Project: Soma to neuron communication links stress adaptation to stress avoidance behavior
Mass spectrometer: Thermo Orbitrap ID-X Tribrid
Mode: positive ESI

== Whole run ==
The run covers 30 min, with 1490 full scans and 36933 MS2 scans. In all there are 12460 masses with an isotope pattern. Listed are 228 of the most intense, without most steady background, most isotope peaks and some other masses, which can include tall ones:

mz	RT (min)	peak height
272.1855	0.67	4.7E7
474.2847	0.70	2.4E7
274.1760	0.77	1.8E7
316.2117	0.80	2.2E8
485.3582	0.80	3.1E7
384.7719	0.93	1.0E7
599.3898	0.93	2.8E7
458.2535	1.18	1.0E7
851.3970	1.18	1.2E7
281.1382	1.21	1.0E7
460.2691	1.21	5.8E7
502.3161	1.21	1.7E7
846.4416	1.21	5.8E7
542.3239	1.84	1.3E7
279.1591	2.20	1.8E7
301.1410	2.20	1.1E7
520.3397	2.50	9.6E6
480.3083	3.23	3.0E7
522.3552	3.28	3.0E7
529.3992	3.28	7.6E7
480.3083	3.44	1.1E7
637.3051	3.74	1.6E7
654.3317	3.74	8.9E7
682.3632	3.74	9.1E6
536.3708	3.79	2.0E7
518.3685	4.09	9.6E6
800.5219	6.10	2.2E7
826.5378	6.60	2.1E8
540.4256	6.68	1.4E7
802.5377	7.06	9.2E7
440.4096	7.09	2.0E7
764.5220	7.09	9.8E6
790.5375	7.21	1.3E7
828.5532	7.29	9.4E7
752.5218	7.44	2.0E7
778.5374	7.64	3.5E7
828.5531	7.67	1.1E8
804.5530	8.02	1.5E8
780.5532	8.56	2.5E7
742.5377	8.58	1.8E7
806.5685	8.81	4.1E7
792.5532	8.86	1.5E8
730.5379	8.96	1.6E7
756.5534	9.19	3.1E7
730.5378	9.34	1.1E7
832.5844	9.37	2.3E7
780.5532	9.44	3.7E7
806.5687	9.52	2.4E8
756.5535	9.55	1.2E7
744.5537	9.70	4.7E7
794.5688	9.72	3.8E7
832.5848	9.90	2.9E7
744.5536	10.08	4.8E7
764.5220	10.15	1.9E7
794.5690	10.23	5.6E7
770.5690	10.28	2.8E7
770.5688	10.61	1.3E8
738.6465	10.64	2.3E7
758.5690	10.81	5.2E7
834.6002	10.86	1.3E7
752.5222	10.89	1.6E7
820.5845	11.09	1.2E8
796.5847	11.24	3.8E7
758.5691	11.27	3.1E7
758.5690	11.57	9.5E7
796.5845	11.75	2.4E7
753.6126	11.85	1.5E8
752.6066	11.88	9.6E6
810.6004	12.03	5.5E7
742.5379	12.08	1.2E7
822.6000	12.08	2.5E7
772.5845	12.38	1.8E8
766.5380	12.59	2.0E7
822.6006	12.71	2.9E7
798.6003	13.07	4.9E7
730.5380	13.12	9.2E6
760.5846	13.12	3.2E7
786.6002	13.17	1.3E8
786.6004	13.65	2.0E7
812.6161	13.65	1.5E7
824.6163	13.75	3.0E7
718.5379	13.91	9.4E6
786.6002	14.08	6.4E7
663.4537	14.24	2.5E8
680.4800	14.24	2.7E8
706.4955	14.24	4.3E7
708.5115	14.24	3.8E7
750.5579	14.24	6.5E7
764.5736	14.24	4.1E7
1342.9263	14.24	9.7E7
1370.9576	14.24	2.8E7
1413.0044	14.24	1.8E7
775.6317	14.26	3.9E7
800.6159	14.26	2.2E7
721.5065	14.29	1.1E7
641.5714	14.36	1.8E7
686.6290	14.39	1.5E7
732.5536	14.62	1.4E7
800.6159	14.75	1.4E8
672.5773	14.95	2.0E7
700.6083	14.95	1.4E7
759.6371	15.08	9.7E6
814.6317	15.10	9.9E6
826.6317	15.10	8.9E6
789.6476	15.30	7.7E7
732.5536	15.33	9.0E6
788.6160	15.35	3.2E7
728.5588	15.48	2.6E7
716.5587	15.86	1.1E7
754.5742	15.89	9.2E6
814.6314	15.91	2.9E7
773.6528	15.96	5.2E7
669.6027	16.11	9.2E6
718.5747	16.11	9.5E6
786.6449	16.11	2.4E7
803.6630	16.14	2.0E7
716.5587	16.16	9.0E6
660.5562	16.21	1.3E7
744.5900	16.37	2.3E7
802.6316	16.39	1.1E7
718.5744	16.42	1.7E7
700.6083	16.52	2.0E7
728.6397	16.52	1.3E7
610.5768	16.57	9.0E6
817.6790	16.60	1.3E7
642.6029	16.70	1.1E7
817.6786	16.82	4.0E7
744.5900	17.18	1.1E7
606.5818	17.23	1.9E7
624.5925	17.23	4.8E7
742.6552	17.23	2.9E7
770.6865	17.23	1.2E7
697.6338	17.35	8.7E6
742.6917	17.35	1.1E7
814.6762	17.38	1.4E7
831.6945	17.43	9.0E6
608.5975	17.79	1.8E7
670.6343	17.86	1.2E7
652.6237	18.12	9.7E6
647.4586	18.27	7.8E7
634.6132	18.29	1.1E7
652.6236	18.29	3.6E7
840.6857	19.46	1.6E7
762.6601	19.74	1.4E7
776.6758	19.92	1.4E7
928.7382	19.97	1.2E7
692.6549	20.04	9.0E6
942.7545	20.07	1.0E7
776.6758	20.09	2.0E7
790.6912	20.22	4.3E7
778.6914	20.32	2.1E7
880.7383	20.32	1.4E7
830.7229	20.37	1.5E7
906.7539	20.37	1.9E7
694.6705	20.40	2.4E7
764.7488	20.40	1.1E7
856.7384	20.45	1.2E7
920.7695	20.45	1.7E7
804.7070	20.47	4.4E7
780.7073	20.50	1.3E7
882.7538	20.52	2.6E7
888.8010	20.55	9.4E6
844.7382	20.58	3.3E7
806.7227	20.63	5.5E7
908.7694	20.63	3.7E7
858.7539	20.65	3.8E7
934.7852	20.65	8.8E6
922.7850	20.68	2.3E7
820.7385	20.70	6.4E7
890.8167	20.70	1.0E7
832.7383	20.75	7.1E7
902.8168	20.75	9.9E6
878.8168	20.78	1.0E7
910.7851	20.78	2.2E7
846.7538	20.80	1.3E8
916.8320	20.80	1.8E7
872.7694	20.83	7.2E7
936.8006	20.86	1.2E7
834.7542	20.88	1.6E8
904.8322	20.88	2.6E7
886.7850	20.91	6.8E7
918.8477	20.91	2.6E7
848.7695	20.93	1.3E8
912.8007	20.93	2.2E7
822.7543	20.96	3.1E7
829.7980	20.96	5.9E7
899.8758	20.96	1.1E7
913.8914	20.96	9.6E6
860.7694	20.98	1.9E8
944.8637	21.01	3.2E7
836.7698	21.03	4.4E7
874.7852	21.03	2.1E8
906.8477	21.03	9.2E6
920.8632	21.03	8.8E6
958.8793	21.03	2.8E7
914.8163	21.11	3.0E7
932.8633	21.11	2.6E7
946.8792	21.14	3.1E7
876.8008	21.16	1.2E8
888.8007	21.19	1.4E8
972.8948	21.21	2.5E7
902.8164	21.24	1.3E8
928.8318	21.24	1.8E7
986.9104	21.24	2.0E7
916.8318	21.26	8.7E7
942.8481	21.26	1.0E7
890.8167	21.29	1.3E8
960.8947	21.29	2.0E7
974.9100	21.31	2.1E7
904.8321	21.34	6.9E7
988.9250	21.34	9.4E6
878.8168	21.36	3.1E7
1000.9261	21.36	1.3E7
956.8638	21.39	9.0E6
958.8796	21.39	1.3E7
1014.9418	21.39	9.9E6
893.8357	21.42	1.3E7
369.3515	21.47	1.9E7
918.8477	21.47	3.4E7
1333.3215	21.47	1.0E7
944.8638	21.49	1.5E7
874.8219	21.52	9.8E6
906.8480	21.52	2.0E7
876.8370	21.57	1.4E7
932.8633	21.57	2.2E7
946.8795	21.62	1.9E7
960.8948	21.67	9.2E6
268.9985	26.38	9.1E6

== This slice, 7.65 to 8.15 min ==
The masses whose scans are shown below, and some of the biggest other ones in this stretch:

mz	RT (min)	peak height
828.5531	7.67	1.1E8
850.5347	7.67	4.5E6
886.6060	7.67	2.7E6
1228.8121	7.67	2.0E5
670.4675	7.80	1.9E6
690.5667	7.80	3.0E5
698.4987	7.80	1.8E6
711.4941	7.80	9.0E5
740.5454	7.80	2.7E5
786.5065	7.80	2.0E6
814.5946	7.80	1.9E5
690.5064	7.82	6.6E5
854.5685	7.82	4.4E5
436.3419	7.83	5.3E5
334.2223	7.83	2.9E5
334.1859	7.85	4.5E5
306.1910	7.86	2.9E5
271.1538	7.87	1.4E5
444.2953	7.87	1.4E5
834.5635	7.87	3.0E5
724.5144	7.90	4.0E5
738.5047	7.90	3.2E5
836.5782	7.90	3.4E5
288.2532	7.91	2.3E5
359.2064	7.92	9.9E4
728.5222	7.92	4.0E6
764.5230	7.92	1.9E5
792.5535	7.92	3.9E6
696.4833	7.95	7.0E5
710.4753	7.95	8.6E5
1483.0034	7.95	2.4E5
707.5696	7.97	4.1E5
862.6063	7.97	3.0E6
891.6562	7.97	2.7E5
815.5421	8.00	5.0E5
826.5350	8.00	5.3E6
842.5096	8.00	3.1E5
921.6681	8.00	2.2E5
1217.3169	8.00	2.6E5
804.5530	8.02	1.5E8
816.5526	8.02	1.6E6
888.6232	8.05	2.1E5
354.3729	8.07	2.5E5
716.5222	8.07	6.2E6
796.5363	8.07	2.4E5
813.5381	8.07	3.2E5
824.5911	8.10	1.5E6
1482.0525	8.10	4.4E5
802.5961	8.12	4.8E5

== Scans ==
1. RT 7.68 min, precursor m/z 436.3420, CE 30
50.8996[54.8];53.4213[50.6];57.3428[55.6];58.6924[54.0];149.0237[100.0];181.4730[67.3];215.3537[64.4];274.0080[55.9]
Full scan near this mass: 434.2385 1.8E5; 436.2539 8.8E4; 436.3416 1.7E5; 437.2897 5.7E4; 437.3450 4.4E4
Best ion formula, uncertain: C26H46NO4+. Some main peaks are unassigned, so the spectrum may be mixed.

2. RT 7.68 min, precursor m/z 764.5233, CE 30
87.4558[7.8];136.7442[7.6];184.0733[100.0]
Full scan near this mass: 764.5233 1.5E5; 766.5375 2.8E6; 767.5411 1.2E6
C43H75NO8P+; most likely C43H74NO8P as [M+H]+. No structure assigned. Confidence 0.88. Likely class: Glycerophospholipids. This scan alone may not settle the call.
Peak assignments:
184.0733 C5H15NO4P+
Structure candidates for C43H74NO8P [M+H]+, most likely first:
CCC=CCC=CCC=CCC=CCCCCC(=O)OC(COC(=O)CCCCCCCC=CCC=CCCCCC)COP(=O)(O)OCCN(C)C 0.18
none of these 0.82

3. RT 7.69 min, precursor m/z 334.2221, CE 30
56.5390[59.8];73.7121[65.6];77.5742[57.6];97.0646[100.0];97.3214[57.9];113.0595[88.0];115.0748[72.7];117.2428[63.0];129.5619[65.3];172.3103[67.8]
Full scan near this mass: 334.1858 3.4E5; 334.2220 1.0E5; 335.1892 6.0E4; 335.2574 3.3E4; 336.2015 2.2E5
Best ion formula, uncertain: C16H32NO6+. Some main peaks are unassigned, so the spectrum may be mixed. The spectrum may be mixed.

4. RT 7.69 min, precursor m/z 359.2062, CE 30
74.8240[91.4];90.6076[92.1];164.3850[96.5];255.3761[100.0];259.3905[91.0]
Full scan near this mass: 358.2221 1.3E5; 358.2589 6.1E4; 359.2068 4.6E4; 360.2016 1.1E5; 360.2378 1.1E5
Best ion formula, uncertain: C18H31O7+. Another ion of the same compound would help confirm this. Some main peaks are unassigned, so the spectrum may be mixed.

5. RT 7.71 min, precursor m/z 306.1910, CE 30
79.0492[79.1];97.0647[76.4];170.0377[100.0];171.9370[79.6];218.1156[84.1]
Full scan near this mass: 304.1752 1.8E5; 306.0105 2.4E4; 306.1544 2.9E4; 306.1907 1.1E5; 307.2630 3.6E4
Best ion formula, uncertain: C14H28NO6+. This scan alone may not settle the call. Some main peaks are unassigned, so the spectrum may be mixed.

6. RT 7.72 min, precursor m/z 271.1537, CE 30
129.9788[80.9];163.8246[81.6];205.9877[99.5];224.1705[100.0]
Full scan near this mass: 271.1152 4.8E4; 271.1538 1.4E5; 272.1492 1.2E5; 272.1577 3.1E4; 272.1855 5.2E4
Best ion formula, uncertain: C14H23O5+. Another ion of the same compound would help confirm this. Some main peaks are unassigned, so the spectrum may be mixed.

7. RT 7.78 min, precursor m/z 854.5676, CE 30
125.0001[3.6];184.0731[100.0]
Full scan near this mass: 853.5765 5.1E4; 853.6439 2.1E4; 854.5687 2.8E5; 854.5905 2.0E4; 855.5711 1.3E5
C50H81NO8P+; most likely C50H80NO8P as [M+H]+. No structure assigned. Confidence 0.76.
Peak assignments:
184.0731 C5H15NO4P+

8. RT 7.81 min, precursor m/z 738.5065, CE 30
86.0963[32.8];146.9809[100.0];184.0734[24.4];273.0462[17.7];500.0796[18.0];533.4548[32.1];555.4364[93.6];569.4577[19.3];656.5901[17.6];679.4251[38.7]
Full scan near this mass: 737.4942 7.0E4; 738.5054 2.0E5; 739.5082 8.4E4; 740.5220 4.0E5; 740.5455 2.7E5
Best ion formula, uncertain: C39H74NNaO8P+.
Peak assignments:
86.0963 C5H12N+
146.9809 C2H5NaO4P+
533.4548 C34H61O4+

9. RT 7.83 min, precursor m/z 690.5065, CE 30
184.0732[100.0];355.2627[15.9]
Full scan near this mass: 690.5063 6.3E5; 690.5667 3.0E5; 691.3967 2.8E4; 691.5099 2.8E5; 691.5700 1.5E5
[M+H]+ of PC 29:1, C37H72NO8P (rule-based lipid annotation).
Peak assignments:
184.0732 C5H15NO4P+
355.2627 C24H35O2+

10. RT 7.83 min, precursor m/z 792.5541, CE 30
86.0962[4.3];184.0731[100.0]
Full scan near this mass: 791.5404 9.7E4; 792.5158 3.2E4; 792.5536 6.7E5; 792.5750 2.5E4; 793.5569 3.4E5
Best ion formula, uncertain: C45H79NO8P+.
Peak assignments:
86.0962 C5H12N+
184.0731 C5H15NO4P+

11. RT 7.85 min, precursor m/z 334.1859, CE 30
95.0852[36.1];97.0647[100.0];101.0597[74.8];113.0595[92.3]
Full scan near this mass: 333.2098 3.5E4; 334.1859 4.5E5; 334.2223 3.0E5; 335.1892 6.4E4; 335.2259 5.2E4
Composition C15H28NO7+; not identified further. Confidence 0.93.
Peak assignments:
95.0852 C7H11+
97.0647 C6H9O+
101.0597 C5H9O2+
113.0595 C6H9O2+

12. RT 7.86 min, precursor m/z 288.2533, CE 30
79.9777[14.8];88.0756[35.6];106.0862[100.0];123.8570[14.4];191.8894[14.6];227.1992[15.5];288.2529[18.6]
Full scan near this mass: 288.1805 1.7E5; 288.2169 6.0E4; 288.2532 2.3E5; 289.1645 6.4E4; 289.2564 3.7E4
Lauryl diethanolamide, CCCCCCCCCCCC(=O)N(CCO)CCO or a close isomer (C16H33NO3, [M+H]+). Confidence 0.97. Likely class: Fatty Acyls.
Peak assignments:
88.0756 C4H10NO+
106.0862 C4H12NO2+
227.1992 C14H27O2+
288.2529 C16H34NO3+ (precursor)
Structure candidates for C16H33NO3 [M+H]+, most likely first:
Lauryl diethanolamide, CCCCCCCCCCCC(=O)N(CCO)CCO 0.16
none of these 0.84

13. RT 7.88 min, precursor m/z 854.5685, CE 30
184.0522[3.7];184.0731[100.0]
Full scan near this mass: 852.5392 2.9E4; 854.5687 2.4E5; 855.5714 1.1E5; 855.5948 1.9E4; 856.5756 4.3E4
Lipid: PC 42:10 (C50H80NO8P, [M+H]+).
Peak assignments:
184.0731 C5H15NO4P+

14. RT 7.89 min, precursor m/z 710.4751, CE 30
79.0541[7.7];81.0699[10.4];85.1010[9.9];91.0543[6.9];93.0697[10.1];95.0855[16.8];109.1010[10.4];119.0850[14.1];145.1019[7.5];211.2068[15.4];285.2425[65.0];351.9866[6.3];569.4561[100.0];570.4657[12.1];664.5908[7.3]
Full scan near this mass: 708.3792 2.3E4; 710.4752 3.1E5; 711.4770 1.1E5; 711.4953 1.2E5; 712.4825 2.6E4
phosphatidylethanolamine; PE 34:5; C39H68NO8P; [M+H]+.
Peak assignments:
79.0541 C6H7+
81.0699 C6H9+
85.1010 C6H13+
91.0543 C7H7+
93.0697 C7H9+
95.0855 C7H11+
109.1010 C8H13+
119.0850 C9H11+
145.1019 C11H13+
285.2425 C17H33O3+
569.4561 C37H61O4+

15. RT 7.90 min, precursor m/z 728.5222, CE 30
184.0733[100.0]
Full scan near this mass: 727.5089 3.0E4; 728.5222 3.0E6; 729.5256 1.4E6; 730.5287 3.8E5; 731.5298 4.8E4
Lipid PC 32:3 (C40H74NO8P, [M+H]+); chains and positions are not fixed. Confidence 0.97.
Peak assignments:
184.0733 C5H15NO4P+

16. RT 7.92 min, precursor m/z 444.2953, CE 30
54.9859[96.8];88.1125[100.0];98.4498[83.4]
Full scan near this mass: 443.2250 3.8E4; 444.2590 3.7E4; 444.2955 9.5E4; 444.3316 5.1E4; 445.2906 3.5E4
Best ion formula, uncertain: C23H42NO7+. This scan alone may not settle the call. Some main peaks are unassigned, so the spectrum may be mixed.

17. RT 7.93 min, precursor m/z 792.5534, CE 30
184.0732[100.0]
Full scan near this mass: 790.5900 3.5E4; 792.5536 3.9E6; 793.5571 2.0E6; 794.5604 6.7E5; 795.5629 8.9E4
Best ion formula, uncertain: C45H79NO8P+.
Peak assignments:
184.0732 C5H15NO4P+

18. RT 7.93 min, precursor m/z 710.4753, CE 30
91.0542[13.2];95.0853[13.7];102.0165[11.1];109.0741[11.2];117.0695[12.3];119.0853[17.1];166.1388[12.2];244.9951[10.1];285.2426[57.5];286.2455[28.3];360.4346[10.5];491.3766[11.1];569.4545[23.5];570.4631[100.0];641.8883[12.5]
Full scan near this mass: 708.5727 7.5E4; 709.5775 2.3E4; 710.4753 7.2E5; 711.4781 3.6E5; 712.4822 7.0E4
C39H69NO8P+; most likely C39H68NO8P as [M+H]+. No structure assigned. Confidence 0.96. Likely class: Glycerophospholipids.
Peak assignments:
91.0542 C7H7+
95.0853 C7H11+
117.0695 C9H9+
119.0853 C9H11+
285.2426 C17H33O3+
569.4545 C37H61O4+
570.4631 C33H65NO4P+

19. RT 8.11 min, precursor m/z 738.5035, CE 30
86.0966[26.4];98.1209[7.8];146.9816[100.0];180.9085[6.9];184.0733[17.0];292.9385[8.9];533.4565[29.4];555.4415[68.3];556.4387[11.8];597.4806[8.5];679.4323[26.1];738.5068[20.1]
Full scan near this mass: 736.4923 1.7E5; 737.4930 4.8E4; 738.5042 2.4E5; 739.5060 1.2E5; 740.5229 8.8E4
Composition C39H74NNaO8P+; not identified further. Confidence 0.98. Likely class: Glycerophospholipids.
Peak assignments:
86.0966 C5H12N+
146.9816 C2H5NaO4P+
533.4565 C34H61O4+
555.4415 C36H59O4+
738.5068 C39H74NNaO8P+ (precursor)

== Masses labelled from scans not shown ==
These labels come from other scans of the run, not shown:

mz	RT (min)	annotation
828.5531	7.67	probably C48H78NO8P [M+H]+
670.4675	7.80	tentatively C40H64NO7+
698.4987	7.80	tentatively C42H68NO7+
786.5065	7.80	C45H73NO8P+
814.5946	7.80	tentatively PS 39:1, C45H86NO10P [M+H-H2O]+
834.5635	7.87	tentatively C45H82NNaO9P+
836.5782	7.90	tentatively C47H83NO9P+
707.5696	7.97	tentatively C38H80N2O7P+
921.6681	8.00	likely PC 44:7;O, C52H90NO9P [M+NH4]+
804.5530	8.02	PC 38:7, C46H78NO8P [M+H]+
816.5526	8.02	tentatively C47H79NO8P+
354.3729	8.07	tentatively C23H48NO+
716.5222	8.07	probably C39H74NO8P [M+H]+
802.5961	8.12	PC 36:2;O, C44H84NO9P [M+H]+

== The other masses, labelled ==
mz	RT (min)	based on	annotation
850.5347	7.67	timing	probably [M+Na]+ of the molecule that gives 828.5531 (C48H78NO8P)
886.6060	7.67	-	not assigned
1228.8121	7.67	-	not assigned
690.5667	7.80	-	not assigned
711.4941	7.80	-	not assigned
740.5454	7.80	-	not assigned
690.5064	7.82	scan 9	PC 29:1, C37H72NO8P [M+H]+
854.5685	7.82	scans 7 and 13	PC 42:10, C50H80NO8P [M+H]+
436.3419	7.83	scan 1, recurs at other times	tentatively C26H46NO4+ (the spectrum may be mixed) (perhaps background, or a peak's tail)
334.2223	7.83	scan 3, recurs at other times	tentatively C16H32NO6+ (the spectrum may be mixed) (perhaps background, or a peak's tail)
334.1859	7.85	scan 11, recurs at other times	C15H28NO7+ (perhaps background, or a peak's tail)
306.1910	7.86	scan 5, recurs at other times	tentatively C14H28NO6+ (the spectrum may be mixed) (perhaps background, or a peak's tail)
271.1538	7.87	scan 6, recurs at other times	tentatively C14H23O5+ (the spectrum may be mixed) (perhaps background, or a peak's tail)
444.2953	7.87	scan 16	tentatively C23H42NO7+ (the spectrum may be mixed)
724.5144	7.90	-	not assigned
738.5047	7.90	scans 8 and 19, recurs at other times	tentatively C39H74NNaO8P+ (perhaps background, or a peak's tail)
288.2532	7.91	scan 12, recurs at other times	Lauryl diethanolamide or an isomer, C16H33NO3 [M+H]+, usually a lab contaminant (perhaps background, or a peak's tail)
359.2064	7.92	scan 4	tentatively C18H31O7+ (the spectrum may be mixed)
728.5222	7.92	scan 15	PC 32:3, C40H74NO8P [M+H]+
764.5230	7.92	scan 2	probably C43H74NO8P [M+H]+
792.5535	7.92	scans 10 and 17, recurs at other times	tentatively C45H79NO8P+ (perhaps background, or a peak's tail)
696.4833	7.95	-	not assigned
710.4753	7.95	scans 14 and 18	PE 34:5, C39H68NO8P [M+H]+
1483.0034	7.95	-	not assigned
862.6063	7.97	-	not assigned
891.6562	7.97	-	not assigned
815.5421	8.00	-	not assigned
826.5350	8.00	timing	probably [M+Na]+ of the molecule that gives 804.5530 (PC 38:7)
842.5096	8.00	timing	probably [M+K]+ of the molecule that gives 804.5530 (PC 38:7)
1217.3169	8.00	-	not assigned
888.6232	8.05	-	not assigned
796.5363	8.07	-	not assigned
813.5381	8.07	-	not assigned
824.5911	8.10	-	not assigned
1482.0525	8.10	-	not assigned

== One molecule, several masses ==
- At 7.67 min, 2 masses probably come from one molecule, C48H78NO8P: 828.5531 [M+H]+ and 850.5347 [M+Na]+.
- At 8.02 min, 3 masses probably come from one molecule, PC 38:7 (C46H78NO8P): 804.5530 [M+H]+, 826.5350 [M+Na]+ and 842.5096 [M+K]+.